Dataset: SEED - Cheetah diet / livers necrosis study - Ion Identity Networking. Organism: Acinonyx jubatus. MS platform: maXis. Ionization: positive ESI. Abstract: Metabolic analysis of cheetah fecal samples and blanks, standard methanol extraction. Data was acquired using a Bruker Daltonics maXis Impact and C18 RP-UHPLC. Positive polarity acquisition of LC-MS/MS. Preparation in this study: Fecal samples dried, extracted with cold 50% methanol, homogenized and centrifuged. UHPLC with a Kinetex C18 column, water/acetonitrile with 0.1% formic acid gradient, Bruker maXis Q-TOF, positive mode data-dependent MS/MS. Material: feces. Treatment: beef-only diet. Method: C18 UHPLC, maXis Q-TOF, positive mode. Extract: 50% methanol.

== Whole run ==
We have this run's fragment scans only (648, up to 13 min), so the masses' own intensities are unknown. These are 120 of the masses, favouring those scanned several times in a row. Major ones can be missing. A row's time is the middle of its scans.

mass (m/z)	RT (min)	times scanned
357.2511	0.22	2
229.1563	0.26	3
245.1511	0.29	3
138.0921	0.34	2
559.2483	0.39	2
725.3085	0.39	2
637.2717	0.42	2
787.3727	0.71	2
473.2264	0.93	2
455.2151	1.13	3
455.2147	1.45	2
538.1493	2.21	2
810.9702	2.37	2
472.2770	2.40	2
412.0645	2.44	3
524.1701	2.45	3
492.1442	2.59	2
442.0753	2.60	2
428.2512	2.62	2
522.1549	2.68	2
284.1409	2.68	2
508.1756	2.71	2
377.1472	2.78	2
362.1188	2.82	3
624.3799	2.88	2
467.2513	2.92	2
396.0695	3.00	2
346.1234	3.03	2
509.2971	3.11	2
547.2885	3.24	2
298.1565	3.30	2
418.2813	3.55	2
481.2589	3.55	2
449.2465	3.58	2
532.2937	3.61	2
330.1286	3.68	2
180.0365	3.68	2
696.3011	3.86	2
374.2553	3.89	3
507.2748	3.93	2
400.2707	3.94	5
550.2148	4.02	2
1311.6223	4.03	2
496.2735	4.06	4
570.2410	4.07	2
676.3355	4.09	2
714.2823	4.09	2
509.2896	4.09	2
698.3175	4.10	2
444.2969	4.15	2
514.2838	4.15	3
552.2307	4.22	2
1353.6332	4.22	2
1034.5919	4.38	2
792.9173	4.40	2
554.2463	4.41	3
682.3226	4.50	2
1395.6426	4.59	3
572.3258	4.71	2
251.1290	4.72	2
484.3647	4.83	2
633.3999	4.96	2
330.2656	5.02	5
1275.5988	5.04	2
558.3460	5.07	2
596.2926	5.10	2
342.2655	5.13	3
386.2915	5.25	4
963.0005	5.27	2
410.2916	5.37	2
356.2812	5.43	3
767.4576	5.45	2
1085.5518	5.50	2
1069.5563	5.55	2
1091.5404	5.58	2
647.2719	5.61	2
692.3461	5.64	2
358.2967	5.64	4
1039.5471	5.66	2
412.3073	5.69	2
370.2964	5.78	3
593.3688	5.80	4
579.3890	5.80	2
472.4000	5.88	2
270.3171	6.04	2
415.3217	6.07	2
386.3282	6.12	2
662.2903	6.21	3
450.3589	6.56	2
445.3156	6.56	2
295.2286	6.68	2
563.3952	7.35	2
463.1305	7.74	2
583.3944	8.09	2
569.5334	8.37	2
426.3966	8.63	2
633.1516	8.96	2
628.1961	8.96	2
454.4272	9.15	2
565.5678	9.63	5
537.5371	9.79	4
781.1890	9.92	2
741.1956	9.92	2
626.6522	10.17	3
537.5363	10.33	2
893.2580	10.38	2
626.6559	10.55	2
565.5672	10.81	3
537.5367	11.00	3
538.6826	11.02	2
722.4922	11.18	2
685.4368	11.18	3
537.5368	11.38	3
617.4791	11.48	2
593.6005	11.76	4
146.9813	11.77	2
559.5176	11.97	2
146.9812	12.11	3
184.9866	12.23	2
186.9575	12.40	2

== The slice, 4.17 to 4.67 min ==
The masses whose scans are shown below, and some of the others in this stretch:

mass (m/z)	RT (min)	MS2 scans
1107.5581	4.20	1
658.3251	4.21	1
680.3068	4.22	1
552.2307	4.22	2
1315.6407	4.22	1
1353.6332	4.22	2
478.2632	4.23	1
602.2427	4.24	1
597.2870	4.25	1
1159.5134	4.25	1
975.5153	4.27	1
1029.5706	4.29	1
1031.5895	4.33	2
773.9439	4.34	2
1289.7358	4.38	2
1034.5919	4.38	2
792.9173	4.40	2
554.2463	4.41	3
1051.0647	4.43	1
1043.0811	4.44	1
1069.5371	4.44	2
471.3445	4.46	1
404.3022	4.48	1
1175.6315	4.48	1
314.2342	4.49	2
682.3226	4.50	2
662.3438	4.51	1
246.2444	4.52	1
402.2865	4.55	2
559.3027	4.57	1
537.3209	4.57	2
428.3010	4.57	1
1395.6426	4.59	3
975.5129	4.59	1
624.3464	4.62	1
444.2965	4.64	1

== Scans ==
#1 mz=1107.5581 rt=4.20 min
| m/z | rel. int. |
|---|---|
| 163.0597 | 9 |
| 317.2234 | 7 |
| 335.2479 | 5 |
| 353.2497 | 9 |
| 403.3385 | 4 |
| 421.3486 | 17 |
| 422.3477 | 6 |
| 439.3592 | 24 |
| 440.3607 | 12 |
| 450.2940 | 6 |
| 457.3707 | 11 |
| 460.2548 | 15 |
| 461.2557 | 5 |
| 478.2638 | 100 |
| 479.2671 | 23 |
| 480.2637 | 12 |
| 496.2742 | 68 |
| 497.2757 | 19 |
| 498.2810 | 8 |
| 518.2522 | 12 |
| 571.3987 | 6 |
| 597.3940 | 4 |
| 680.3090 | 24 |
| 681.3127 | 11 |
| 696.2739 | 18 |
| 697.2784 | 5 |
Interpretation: [M+H]+ of C53H86O24; probably Soyasaponin A2, CC1(C)CC2C3=CCC4C5(C)CCC(OC6OC(C(=O)O)C(O)C(O)C6OC6OC(CO)C(O)C(O)C6O)C(C)(CO)C5CCC4(C)C3(C)CCC2(C)C(OC2OCC(O)C(OC3OC(CO)C(O)C(O)C3O)C2O)C1O or a near isomer.
Peak assignments:
- 163.0597 = C6H11O5+
- 335.2479 = C17H35O6+
- 353.2497 = C24H33O2+
- 403.3385 = C30H43+
- 421.3486 = C30H45O+
- 439.3592 = C30H47O2+
- 457.3707 = C30H49O3+
Ranked candidates for C53H86O24 [M+H]+:
- 0.11 Soyasaponin A2, CC1(C)CC2C3=CCC4C5(C)CCC(OC6OC(C(=O)O)C(O)C(O)C6OC6OC(CO)C(O)C(O)C6O)C(C)(CO)C5CCC4(C)C3(C)CCC2(C)C(OC2OCC(O)C(OC3OC(CO)C(O)C(O)C3O)C2O)C1O
- 0.03 CC1(C)CC2C3=CCC4C5(C)CCC(OC6OC(C(=O)O)C(O)C(O)C6OC6OC(CO)C(O)C(O)C6OC6OC(CO)C(O)C(O)C6O)C(C)(CO)C5CCC4(C)C3(C)CCC2(C)C(OC2OCC(O)C(O)C2O)C1O
- 0.86 something else

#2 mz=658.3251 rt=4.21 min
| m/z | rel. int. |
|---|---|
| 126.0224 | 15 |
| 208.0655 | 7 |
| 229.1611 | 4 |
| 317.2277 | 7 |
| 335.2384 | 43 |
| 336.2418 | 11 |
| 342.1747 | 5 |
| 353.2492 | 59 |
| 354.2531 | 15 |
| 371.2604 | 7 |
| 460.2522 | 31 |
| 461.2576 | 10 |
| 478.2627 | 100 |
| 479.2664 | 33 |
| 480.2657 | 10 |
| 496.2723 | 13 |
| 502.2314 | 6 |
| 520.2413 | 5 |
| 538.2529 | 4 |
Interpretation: Ion C32H52NO11S+, likely [M+H]+ of C32H51NO11S; structure open.
Peak assignments:
- 126.0224 = C2H8NO3S+
- 208.0655 = C7H14NO4S+
- 478.2627 = C26H40NO5S+
- 538.2529 = C27H40NO8S+
Ranked candidates for C32H51NO11S [M+H]+:
- 0.15 CC(CCC(=O)NCCS(=O)(=O)O)C1CCC2C3C(OC4OC(CO)C(O)C(O)C4O)CC4=CC(=O)CCC4(C)C3CCC12C (in silico)
- 0.85 something else

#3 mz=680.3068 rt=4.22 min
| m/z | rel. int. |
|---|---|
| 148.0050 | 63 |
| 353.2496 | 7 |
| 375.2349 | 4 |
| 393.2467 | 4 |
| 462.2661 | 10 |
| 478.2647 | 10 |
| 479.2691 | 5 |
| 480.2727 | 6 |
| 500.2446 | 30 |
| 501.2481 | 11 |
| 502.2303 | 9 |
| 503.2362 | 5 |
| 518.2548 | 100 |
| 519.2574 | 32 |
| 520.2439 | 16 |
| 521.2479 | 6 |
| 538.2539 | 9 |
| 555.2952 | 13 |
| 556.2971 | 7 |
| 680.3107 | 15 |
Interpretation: Appears at about the same time as scan 2, and the two masses fit one molecule, C32H51NO11S, as [M+H]+ there and [M+Na]+ here. That would make the ion C32H51NNaO11S+.
Peak assignments:
- 538.2539 = C27H40NO8S+
- 680.3107 = C32H51NNaO11S+ precursor

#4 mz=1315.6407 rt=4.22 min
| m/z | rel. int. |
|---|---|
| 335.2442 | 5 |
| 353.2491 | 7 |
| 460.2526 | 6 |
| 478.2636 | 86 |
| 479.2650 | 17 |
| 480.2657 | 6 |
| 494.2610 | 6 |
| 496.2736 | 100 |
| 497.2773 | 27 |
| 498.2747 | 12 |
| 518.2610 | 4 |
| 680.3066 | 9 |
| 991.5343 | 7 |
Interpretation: Elutes with scan 2, and together they fit one molecule, C32H51NO11S, as [M+H]+ there and [2M+H]+ here. So this ion is probably C64H103N2O22S2+.

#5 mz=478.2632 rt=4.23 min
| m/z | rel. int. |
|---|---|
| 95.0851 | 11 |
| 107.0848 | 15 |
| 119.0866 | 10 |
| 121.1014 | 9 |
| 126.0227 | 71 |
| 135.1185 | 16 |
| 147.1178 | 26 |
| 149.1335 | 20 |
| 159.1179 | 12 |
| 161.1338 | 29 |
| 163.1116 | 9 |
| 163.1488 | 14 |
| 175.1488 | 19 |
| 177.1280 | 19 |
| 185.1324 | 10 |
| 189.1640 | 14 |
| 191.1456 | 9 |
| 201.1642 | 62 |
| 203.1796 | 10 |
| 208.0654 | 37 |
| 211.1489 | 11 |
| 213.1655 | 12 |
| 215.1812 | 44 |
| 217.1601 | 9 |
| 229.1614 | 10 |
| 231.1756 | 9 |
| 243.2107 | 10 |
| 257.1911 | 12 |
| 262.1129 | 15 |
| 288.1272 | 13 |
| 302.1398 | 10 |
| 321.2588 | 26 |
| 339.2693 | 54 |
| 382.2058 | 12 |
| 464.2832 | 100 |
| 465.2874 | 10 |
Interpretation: Ion formula C26H40NO5S+; adduct and structure open. Likely class: Steroids and steroid derivatives.
Peak assignments:
- 95.0851 = C7H11+
- 107.0848 = C8H11+
- 119.0866 = C9H11+
- 121.1014 = C9H13+
- 126.0227 = C2H8NO3S+
- 135.1185 = C10H15+
- 147.1178 = C11H15+
- 149.1335 = C11H17+
- 159.1179 = C12H15+
- 161.1338 = C12H17+
- 163.1116 = C11H15O+
- 163.1488 = C12H19+
- 175.1488 = C13H19+
- 177.1280 = C12H17O+
- 185.1324 = C14H17+
- 189.1640 = C14H21+
- 201.1642 = C15H21+
- 203.1796 = C15H23+
- 208.0654 = C7H14NO4S+
- 211.1489 = C16H19+
- 213.1655 = C16H21+
- 215.1812 = C16H23+
- 217.1601 = C15H21O+
- 231.1756 = C16H23O+
- 243.2107 = C18H27+
- 257.1911 = C18H25O+
- 262.1129 = C11H20NO4S+
- 302.1398 = C17H20NO4+
- 321.2588 = C24H33+

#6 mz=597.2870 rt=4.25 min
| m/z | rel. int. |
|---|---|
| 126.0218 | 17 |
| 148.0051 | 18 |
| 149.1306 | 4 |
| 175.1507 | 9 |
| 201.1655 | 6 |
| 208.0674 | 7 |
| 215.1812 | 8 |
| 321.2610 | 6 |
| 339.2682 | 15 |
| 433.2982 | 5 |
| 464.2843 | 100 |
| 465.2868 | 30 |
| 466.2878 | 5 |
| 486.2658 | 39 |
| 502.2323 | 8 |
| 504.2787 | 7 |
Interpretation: [M+NH4]+ of C26H45NO9S2; probably taurodeoxycholic acid 3-sulfate, CC(CCC(=O)NCCS(=O)(=O)O)C1CCC2C3CCC4CC(OS(=O)(=O)O)CCC4(C)C3CC(O)C12C or a near isomer.
Peak assignments:
- 126.0218 = C2H8NO3S+
- 149.1306 = C6H17N2O2+
- 201.1655 = C15H21+
- 215.1812 = C16H23+
- 502.2323 = C24H40NO6S2+
Ranked candidates for C26H45NO9S2 [M+NH4]+:
- 0.45 taurodeoxycholic acid 3-sulfate, CC(CCC(=O)NCCS(=O)(=O)O)C1CCC2C3CCC4CC(OS(=O)(=O)O)CCC4(C)C3CC(O)C12C
- 0.21 Taurochenodeoxycholic acid 3-sulfate, CC(CCC(=O)NCCS(=O)(=O)O)C1CCC2C3C(O)CC4CC(OS(=O)(=O)O)CCC4(C)C3CCC12C
- 0.04 Taurochenodeoxycholic acid 7-sulfate, CC(CCC(=O)NCCS(=O)(=O)O)C1CCC2C3C(OS(=O)(=O)O)CC4CC(O)CCC4(C)C3CCC12C
- 0.30 something else

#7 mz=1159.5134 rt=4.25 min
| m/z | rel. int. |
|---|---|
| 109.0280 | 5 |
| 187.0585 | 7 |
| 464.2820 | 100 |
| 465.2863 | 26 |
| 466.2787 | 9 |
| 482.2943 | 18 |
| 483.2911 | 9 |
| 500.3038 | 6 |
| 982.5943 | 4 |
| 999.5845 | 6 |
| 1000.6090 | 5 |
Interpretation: Appears at about the same time as scan 6, and the two masses fit one molecule, C26H45NO9S2, as [M+NH4]+ there and [2M+H]+ here. Without that clue: C26H45NO9S2, [2M+H]+: CC(CCC(=O)NCCS(=O)(=O)O)C1CCC2C3CCC4CC(OS(=O)(=O)O)CCC4(C)C3CC(O)C12C or an isomer (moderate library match).

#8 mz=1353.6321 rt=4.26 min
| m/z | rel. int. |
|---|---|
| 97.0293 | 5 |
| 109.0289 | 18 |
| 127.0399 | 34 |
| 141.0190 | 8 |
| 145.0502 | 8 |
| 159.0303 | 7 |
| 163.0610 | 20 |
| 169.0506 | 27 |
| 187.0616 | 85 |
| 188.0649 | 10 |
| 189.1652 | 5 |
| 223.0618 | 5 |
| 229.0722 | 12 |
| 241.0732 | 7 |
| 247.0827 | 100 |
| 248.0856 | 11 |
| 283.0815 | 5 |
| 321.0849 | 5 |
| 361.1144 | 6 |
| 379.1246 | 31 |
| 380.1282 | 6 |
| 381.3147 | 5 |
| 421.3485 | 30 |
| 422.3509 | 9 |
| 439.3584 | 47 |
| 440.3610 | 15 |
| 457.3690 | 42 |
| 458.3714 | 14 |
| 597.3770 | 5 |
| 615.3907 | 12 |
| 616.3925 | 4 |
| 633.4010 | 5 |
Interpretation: Ion formula probably C63H101O31+. Likely class: Organooxygen compounds.
Peak assignments:
- 97.0293 = C5H5O2+
- 109.0289 = C6H5O2+
- 127.0399 = C6H7O3+
- 141.0190 = C6H5O4+
- 145.0502 = C6H9O4+
- 159.0303 = C6H7O5+
- 163.0610 = C6H11O5+
- 169.0506 = C8H9O4+
- 187.0616 = C8H11O5+
- 189.1652 = C14H21+
- 223.0618 = C11H11O5+
- 229.0722 = C10H13O6+
- 241.0732 = C11H13O6+
- 247.0827 = C10H15O7+
- 283.0815 = C13H15O7+
- 321.0849 = C12H17O10+
- 361.1144 = C15H21O10+
- 379.1246 = C15H23O11+
- 381.3147 = C27H41O+
- 421.3485 = C30H45O+
- 439.3584 = C30H47O2+
- 457.3690 = C30H49O3+

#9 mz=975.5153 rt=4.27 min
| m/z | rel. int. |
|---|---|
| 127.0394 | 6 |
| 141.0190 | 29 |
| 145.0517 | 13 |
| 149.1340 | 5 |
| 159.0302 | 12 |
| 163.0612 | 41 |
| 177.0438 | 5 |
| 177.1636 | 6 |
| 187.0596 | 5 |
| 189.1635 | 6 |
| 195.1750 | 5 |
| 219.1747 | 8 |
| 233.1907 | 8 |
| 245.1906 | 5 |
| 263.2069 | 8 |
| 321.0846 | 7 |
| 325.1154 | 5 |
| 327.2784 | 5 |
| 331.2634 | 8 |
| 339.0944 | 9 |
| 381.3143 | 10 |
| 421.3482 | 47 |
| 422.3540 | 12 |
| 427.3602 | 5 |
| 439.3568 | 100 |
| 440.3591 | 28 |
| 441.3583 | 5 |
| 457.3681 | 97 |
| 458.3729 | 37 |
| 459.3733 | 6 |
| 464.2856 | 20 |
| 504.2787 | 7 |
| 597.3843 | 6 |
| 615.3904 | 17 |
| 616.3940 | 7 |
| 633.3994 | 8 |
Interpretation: Ion C48H79O20+, likely [M+H]+ of C48H78O20; structure open.
Peak assignments:
- 127.0394 = C6H7O3+
- 141.0190 = C6H5O4+
- 145.0517 = C6H9O4+
- 149.1340 = C11H17+
- 159.0302 = C6H7O5+
- 163.0612 = C6H11O5+
- 177.1636 = C13H21+
- 187.0596 = C8H11O5+
- 189.1635 = C14H21+
- 195.1750 = C13H23O+
- 219.1747 = C15H23O+
- 233.1907 = C16H25O+
- 245.1906 = C17H25O+
- 321.0846 = C12H17O10+
- 325.1154 = C12H21O10+
- 331.2634 = C22H35O2+
- 339.0944 = C12H19O11+
- 381.3143 = C27H41O+
- 421.3482 = C30H45O+
- 427.3602 = C29H47O2+
- 439.3568 = C30H47O2+
- 457.3681 = C30H49O3+
- 615.3904 = C36H55O8+
- 633.3994 = C36H57O9+

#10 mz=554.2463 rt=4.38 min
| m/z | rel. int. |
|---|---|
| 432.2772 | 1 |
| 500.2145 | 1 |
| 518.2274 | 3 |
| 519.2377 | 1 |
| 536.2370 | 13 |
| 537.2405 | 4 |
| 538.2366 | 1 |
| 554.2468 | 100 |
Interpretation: Neutral losses: H2O to 536.2370, 2 H2O to 518.2274, 3 H2O to 500.2145. Candidate ion formulas, none certain: C23H40NO14+ 0.78. The first would be C23H39NO14 as [M+H]+. Under C23H40NO14+: fragment formulas: 536.2370 C23H38NO13+, 518.2274 C23H36NO12+, 500.2145 C23H34NO11+.

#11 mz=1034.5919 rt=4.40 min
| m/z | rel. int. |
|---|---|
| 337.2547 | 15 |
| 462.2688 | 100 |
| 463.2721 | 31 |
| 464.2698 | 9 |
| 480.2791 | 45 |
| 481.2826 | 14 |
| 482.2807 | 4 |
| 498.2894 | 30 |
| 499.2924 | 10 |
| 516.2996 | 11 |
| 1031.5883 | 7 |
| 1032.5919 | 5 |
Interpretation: Ion C46H92N5O16S2+, likely [2M+NH4]+ of C23H44N2O8S; structure open. This ion alone may not settle the call.

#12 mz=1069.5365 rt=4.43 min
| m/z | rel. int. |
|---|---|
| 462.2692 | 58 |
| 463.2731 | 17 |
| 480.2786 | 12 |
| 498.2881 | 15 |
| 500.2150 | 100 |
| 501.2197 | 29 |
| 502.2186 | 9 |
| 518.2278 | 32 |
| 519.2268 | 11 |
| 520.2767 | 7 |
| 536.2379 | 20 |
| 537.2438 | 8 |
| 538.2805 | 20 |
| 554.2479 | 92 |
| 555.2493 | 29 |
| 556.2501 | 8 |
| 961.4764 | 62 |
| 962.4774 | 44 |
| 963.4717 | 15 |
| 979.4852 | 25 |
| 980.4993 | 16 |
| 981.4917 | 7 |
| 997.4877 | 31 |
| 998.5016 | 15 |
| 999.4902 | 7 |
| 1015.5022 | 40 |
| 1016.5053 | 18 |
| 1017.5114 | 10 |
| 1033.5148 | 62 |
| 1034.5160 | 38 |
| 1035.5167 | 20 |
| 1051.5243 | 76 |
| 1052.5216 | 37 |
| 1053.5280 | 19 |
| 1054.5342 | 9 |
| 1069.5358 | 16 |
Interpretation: Neutral losses: H2O to 1051.5243, 2 H2O to 1033.5148, 3 H2O to 1015.5022.

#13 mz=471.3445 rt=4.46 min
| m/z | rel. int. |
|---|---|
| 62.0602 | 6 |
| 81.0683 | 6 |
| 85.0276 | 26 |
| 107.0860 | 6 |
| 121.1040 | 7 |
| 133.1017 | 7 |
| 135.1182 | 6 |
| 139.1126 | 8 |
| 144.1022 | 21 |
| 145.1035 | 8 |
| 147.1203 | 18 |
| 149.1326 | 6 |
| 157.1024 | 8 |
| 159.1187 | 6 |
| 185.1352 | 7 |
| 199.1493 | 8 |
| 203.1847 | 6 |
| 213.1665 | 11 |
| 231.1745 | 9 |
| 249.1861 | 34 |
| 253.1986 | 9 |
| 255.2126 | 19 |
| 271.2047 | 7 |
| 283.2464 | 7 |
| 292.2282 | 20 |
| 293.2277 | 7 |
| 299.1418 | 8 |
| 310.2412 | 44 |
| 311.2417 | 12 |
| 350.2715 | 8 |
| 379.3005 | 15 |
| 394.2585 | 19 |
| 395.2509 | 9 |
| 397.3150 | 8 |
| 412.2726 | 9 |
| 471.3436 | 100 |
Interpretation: Neutral losses: C3H9N to 412.2726. Low-mass fragments fit 157.1024 C12H13+, 135.1182 C10H15+, 62.0602 C2H8NO+. Candidate ion formulas, none certain: C25H47N2O6+ 0.33.

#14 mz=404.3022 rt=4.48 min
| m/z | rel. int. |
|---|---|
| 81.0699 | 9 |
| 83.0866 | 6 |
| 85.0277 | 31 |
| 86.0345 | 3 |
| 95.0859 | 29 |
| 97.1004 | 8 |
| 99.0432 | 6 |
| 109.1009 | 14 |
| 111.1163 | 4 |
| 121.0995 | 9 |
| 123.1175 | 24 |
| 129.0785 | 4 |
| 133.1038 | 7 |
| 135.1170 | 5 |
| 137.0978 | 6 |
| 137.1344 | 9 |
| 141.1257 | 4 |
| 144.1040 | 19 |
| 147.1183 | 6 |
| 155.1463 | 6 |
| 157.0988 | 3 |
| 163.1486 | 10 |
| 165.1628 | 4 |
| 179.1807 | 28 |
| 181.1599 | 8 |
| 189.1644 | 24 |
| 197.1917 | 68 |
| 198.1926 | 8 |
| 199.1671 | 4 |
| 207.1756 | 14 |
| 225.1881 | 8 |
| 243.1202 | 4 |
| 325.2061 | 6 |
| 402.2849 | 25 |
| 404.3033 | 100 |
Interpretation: [M+H]+ of CAR 14:0;O2, C21H41NO6 (rule-based lipid annotation). The places of the oxygens and of any double bond are not determined.
Peak assignments:
- 81.0699 = C6H9+
- 83.0866 = C6H11+
- 85.0277 = C4H5O2+
- 95.0859 = C7H11+
- 97.1004 = C7H13+
- 99.0432 = C5H7O2+
- 109.1009 = C8H13+
- 111.1163 = C8H15+
- 123.1175 = C9H15+
- 135.1170 = C10H15+
- 137.0978 = C9H13O+
- 137.1344 = C10H17+
- 144.1040 = C7H14NO2+
- 147.1183 = C11H15+
- 163.1486 = C12H19+
- 165.1628 = C12H21+
- 179.1807 = C13H23+
- 181.1599 = C12H21O+
- 189.1644 = C14H21+
- 197.1917 = C13H25O+
- 207.1756 = C14H23O+
- 225.1881 = C14H25O2+
- 404.3033 = C21H42NO6+ precursor

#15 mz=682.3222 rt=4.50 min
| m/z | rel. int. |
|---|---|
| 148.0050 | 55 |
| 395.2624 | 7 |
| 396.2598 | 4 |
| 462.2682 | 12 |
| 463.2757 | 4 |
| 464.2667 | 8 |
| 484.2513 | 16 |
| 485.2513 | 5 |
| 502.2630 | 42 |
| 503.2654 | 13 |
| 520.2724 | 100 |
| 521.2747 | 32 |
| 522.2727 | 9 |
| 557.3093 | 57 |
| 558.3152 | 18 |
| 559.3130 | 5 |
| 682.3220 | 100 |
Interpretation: Ion C32H53NNaO11S+, likely [M+Na]+ of C32H53NO11S; structure open. Likely class: Steroids and steroid derivatives.
Peak assignments:
- 502.2630 = C26H41NNaO5S+
- 520.2724 = C26H43NNaO6S+
- 682.3220 = C32H53NNaO11S+ precursor
Ranked candidates for C32H53NO11S [M+Na]+:
- 0.14 CC(CCC(=O)NCCS(=O)(=O)O)C1CCC2C3C(=O)CC4CC(OC5OC(CO)C(O)C(O)C5O)CCC4(C)C3CCC12C (in silico)
- 0.04 CC(CCC(=O)NCCS(=O)(=O)O)C1CCC2C3C(OC4OC(CO)C(O)C(O)C4O)CC4CC(=O)CCC4(C)C3CCC12C (in silico)
- 0.82 something else

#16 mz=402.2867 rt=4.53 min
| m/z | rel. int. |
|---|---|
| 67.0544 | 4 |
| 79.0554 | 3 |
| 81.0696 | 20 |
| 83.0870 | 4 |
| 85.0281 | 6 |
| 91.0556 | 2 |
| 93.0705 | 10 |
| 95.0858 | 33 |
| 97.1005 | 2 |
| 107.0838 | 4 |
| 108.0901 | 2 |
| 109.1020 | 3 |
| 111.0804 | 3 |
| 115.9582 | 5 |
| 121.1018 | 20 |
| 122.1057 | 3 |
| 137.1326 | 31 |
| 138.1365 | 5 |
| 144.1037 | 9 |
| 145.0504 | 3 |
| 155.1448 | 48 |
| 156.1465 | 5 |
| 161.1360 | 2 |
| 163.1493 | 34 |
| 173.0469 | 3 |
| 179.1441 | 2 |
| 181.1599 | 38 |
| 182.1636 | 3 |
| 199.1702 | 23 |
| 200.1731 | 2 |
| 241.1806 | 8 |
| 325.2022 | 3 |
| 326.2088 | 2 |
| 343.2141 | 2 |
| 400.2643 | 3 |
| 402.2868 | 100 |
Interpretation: Ion C21H40NO6+, likely [M+H]+ of C21H39NO6; structure open.
Peak assignments:
- 67.0544 = C5H7+
- 79.0554 = C6H7+
- 81.0696 = C6H9+
- 83.0870 = C6H11+
- 85.0281 = C4H5O2+
- 91.0556 = C7H7+
- 93.0705 = C7H9+
- 95.0858 = C7H11+
- 97.1005 = C7H13+
- 109.1020 = C8H13+
- 111.0804 = C7H11O+
- 121.1018 = C9H13+
- 137.1326 = C10H17+
- 144.1037 = C7H14NO2+
- 145.0504 = C6H9O4+
- 155.1448 = C10H19O+
- 163.1493 = C12H19+
- 173.0469 = C7H9O5+
- 179.1441 = C12H19O+
- 181.1599 = C12H21O+
- 199.1702 = C12H23O2+
- 241.1806 = C14H25O3+
- 325.2022 = C18H29O5+
- 343.2141 = C18H31O6+
- 402.2868 = C21H40NO6+ precursor

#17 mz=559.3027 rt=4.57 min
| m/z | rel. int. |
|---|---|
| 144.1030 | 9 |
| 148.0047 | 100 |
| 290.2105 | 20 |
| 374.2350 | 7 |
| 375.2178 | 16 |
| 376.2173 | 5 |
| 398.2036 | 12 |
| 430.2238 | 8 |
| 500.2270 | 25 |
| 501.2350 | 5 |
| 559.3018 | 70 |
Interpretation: Ion C25H48N2NaO8S+, likely [M+Na]+ of C25H48N2O8S; structure open.
Peak assignments:
- 144.1030 = C7H14NO2+
- 500.2270 = C22H39NNaO8S+
- 559.3018 = C25H48N2NaO8S+ precursor
Ranked candidates for C25H48N2O8S [M+Na]+:
- 0.22 C[N+](C)(C)CC(CC(=O)[O-])OC(=O)CCCCCCCCCCCCCCC(=O)NCCS(=O)(=O)O (in silico)
- 0.78 something else

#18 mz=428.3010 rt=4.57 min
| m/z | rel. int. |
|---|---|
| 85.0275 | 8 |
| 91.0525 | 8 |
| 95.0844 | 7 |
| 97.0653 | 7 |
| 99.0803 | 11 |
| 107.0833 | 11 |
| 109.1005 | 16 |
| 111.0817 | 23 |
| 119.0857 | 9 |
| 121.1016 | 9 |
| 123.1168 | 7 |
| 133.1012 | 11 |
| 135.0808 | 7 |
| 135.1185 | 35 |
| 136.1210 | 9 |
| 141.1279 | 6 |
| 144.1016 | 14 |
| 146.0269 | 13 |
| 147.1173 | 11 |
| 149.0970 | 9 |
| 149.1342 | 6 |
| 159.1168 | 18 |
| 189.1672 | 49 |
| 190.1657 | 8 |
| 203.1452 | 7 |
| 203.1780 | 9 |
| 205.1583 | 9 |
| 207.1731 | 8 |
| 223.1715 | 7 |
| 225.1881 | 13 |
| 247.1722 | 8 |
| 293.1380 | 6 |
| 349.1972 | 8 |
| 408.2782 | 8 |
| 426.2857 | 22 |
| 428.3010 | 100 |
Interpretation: Ion formula probably C23H42NO6+. This scan alone may not settle the call.
Peak assignments:
- 85.0275 = C4H5O2+
- 95.0844 = C7H11+
- 97.0653 = C6H9O+
- 99.0803 = C6H11O+
- 109.1005 = C8H13+
- 111.0817 = C7H11O+
- 119.0857 = C9H11+
- 121.1016 = C9H13+
- 123.1168 = C9H15+
- 133.1012 = C10H13+
- 135.0808 = C9H11O+
- 135.1185 = C10H15+
- 141.1279 = C9H17O+
- 144.1016 = C7H14NO2+
- 147.1173 = C11H15+
- 149.0970 = C10H13O+
- 149.1342 = C11H17+
- 159.1168 = C12H15+
- 203.1452 = C14H19O+
- 203.1780 = C15H23+
- 205.1583 = C14H21O+
- 207.1731 = C14H23O+
- 223.1715 = C14H23O2+
- 225.1881 = C14H25O2+
- 428.3010 = C23H42NO6+ precursor

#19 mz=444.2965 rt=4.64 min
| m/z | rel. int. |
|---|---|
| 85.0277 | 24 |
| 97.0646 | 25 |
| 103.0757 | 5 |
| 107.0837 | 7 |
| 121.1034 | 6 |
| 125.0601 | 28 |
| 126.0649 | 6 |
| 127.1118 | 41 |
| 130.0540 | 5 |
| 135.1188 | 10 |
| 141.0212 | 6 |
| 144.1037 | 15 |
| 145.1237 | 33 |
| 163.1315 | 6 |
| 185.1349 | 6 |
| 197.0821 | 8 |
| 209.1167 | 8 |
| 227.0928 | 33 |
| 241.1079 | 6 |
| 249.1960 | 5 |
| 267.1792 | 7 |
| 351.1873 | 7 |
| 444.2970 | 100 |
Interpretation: Ion formula probably C23H42NO7+.
Peak assignments:
- 85.0277 = C4H5O2+
- 97.0646 = C6H9O+
- 103.0757 = C5H11O2+
- 121.1034 = C9H13+
- 125.0601 = C7H9O2+
- 127.1118 = C8H15O+
- 135.1188 = C10H15+
- 144.1037 = C7H14NO2+
- 145.1237 = C8H17O2+
- 185.1349 = C14H17+
- 197.0821 = C10H13O4+
- 209.1167 = C12H17O3+
- 227.0928 = C11H15O5+
- 241.1079 = C12H17O5+
- 267.1792 = C12H27O6+
- 444.2970 = C23H42NO7+ precursor

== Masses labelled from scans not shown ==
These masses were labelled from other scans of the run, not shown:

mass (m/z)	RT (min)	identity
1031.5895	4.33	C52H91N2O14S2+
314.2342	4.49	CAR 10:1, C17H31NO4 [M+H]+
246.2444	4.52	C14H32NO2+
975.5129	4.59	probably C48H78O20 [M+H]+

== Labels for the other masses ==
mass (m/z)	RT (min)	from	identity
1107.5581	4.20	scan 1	likely Soyasaponin A2 or an isomer, C53H86O24 [M+H]+
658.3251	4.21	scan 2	probably C32H51NO11S [M+H]+
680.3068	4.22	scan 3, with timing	probably [M+Na]+ of the molecule that gives 658.3251 (C32H51NO11S)
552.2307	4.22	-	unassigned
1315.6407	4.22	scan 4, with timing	probably [2M+H]+ of the molecule that gives 658.3251 (C32H51NO11S)
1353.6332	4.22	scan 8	tentatively C63H101O31+
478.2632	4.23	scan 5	C26H40NO5S+
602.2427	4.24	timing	probably [M+Na]+ of the molecule that gives 597.2870 (likely taurodeoxycholic acid 3-sulfate or an isomer)
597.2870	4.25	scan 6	likely taurodeoxycholic acid 3-sulfate or an isomer, C26H45NO9S2 [M+NH4]+
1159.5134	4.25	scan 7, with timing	tentatively CC(CCC(=O)NCCS(=O)(=O)O)C1CCC2C3CCC4CC(OS(=O)(=O)O)CCC4(C)C3CC(O)C12C or an isomer, C26H45NO9S2 [2M+H]+, though it may just be [2M+H]+ of the molecule that gives 597.2870 (likely taurodeoxycholic acid 3-sulfate or an isomer)
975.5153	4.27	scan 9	probably C48H78O20 [M+H]+
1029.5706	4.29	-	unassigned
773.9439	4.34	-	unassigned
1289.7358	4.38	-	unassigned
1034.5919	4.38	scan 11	probably C23H44N2O8S [2M+NH4]+
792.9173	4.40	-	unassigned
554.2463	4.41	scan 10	unassigned
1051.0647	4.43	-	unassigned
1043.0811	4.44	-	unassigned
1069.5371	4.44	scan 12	unassigned
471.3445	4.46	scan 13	unassigned
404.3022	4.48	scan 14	CAR 14:0;O2, C21H41NO6 [M+H]+
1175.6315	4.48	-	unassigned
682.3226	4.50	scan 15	probably C32H53NO11S [M+Na]+
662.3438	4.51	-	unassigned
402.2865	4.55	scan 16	probably C21H39NO6 [M+H]+
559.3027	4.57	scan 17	probably C25H48N2O8S [M+Na]+
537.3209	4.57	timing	probably [M+H]+ of the molecule that gives 559.3027 (C25H48N2O8S)
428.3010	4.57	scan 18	tentatively C23H42NO6+
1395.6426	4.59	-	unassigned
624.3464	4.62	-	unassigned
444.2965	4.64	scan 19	tentatively C23H42NO7+

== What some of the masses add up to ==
- At 4.21 min, 3 masses probably come from one molecule, C32H51NO11S: 658.3251 [M+H]+, 680.3068 [M+Na]+ and 1315.6407 [2M+H]+.
- At 4.25 min, 2 masses probably come from one molecule, likely taurodeoxycholic acid 3-sulfate or an isomer (C26H45NO9S2): 597.2870 [M+NH4]+ and 602.2427 [M+Na]+.
- At 4.57 min, 2 masses probably come from one molecule, C25H48N2O8S: 559.3027 [M+Na]+ and 537.3209 [M+H]+.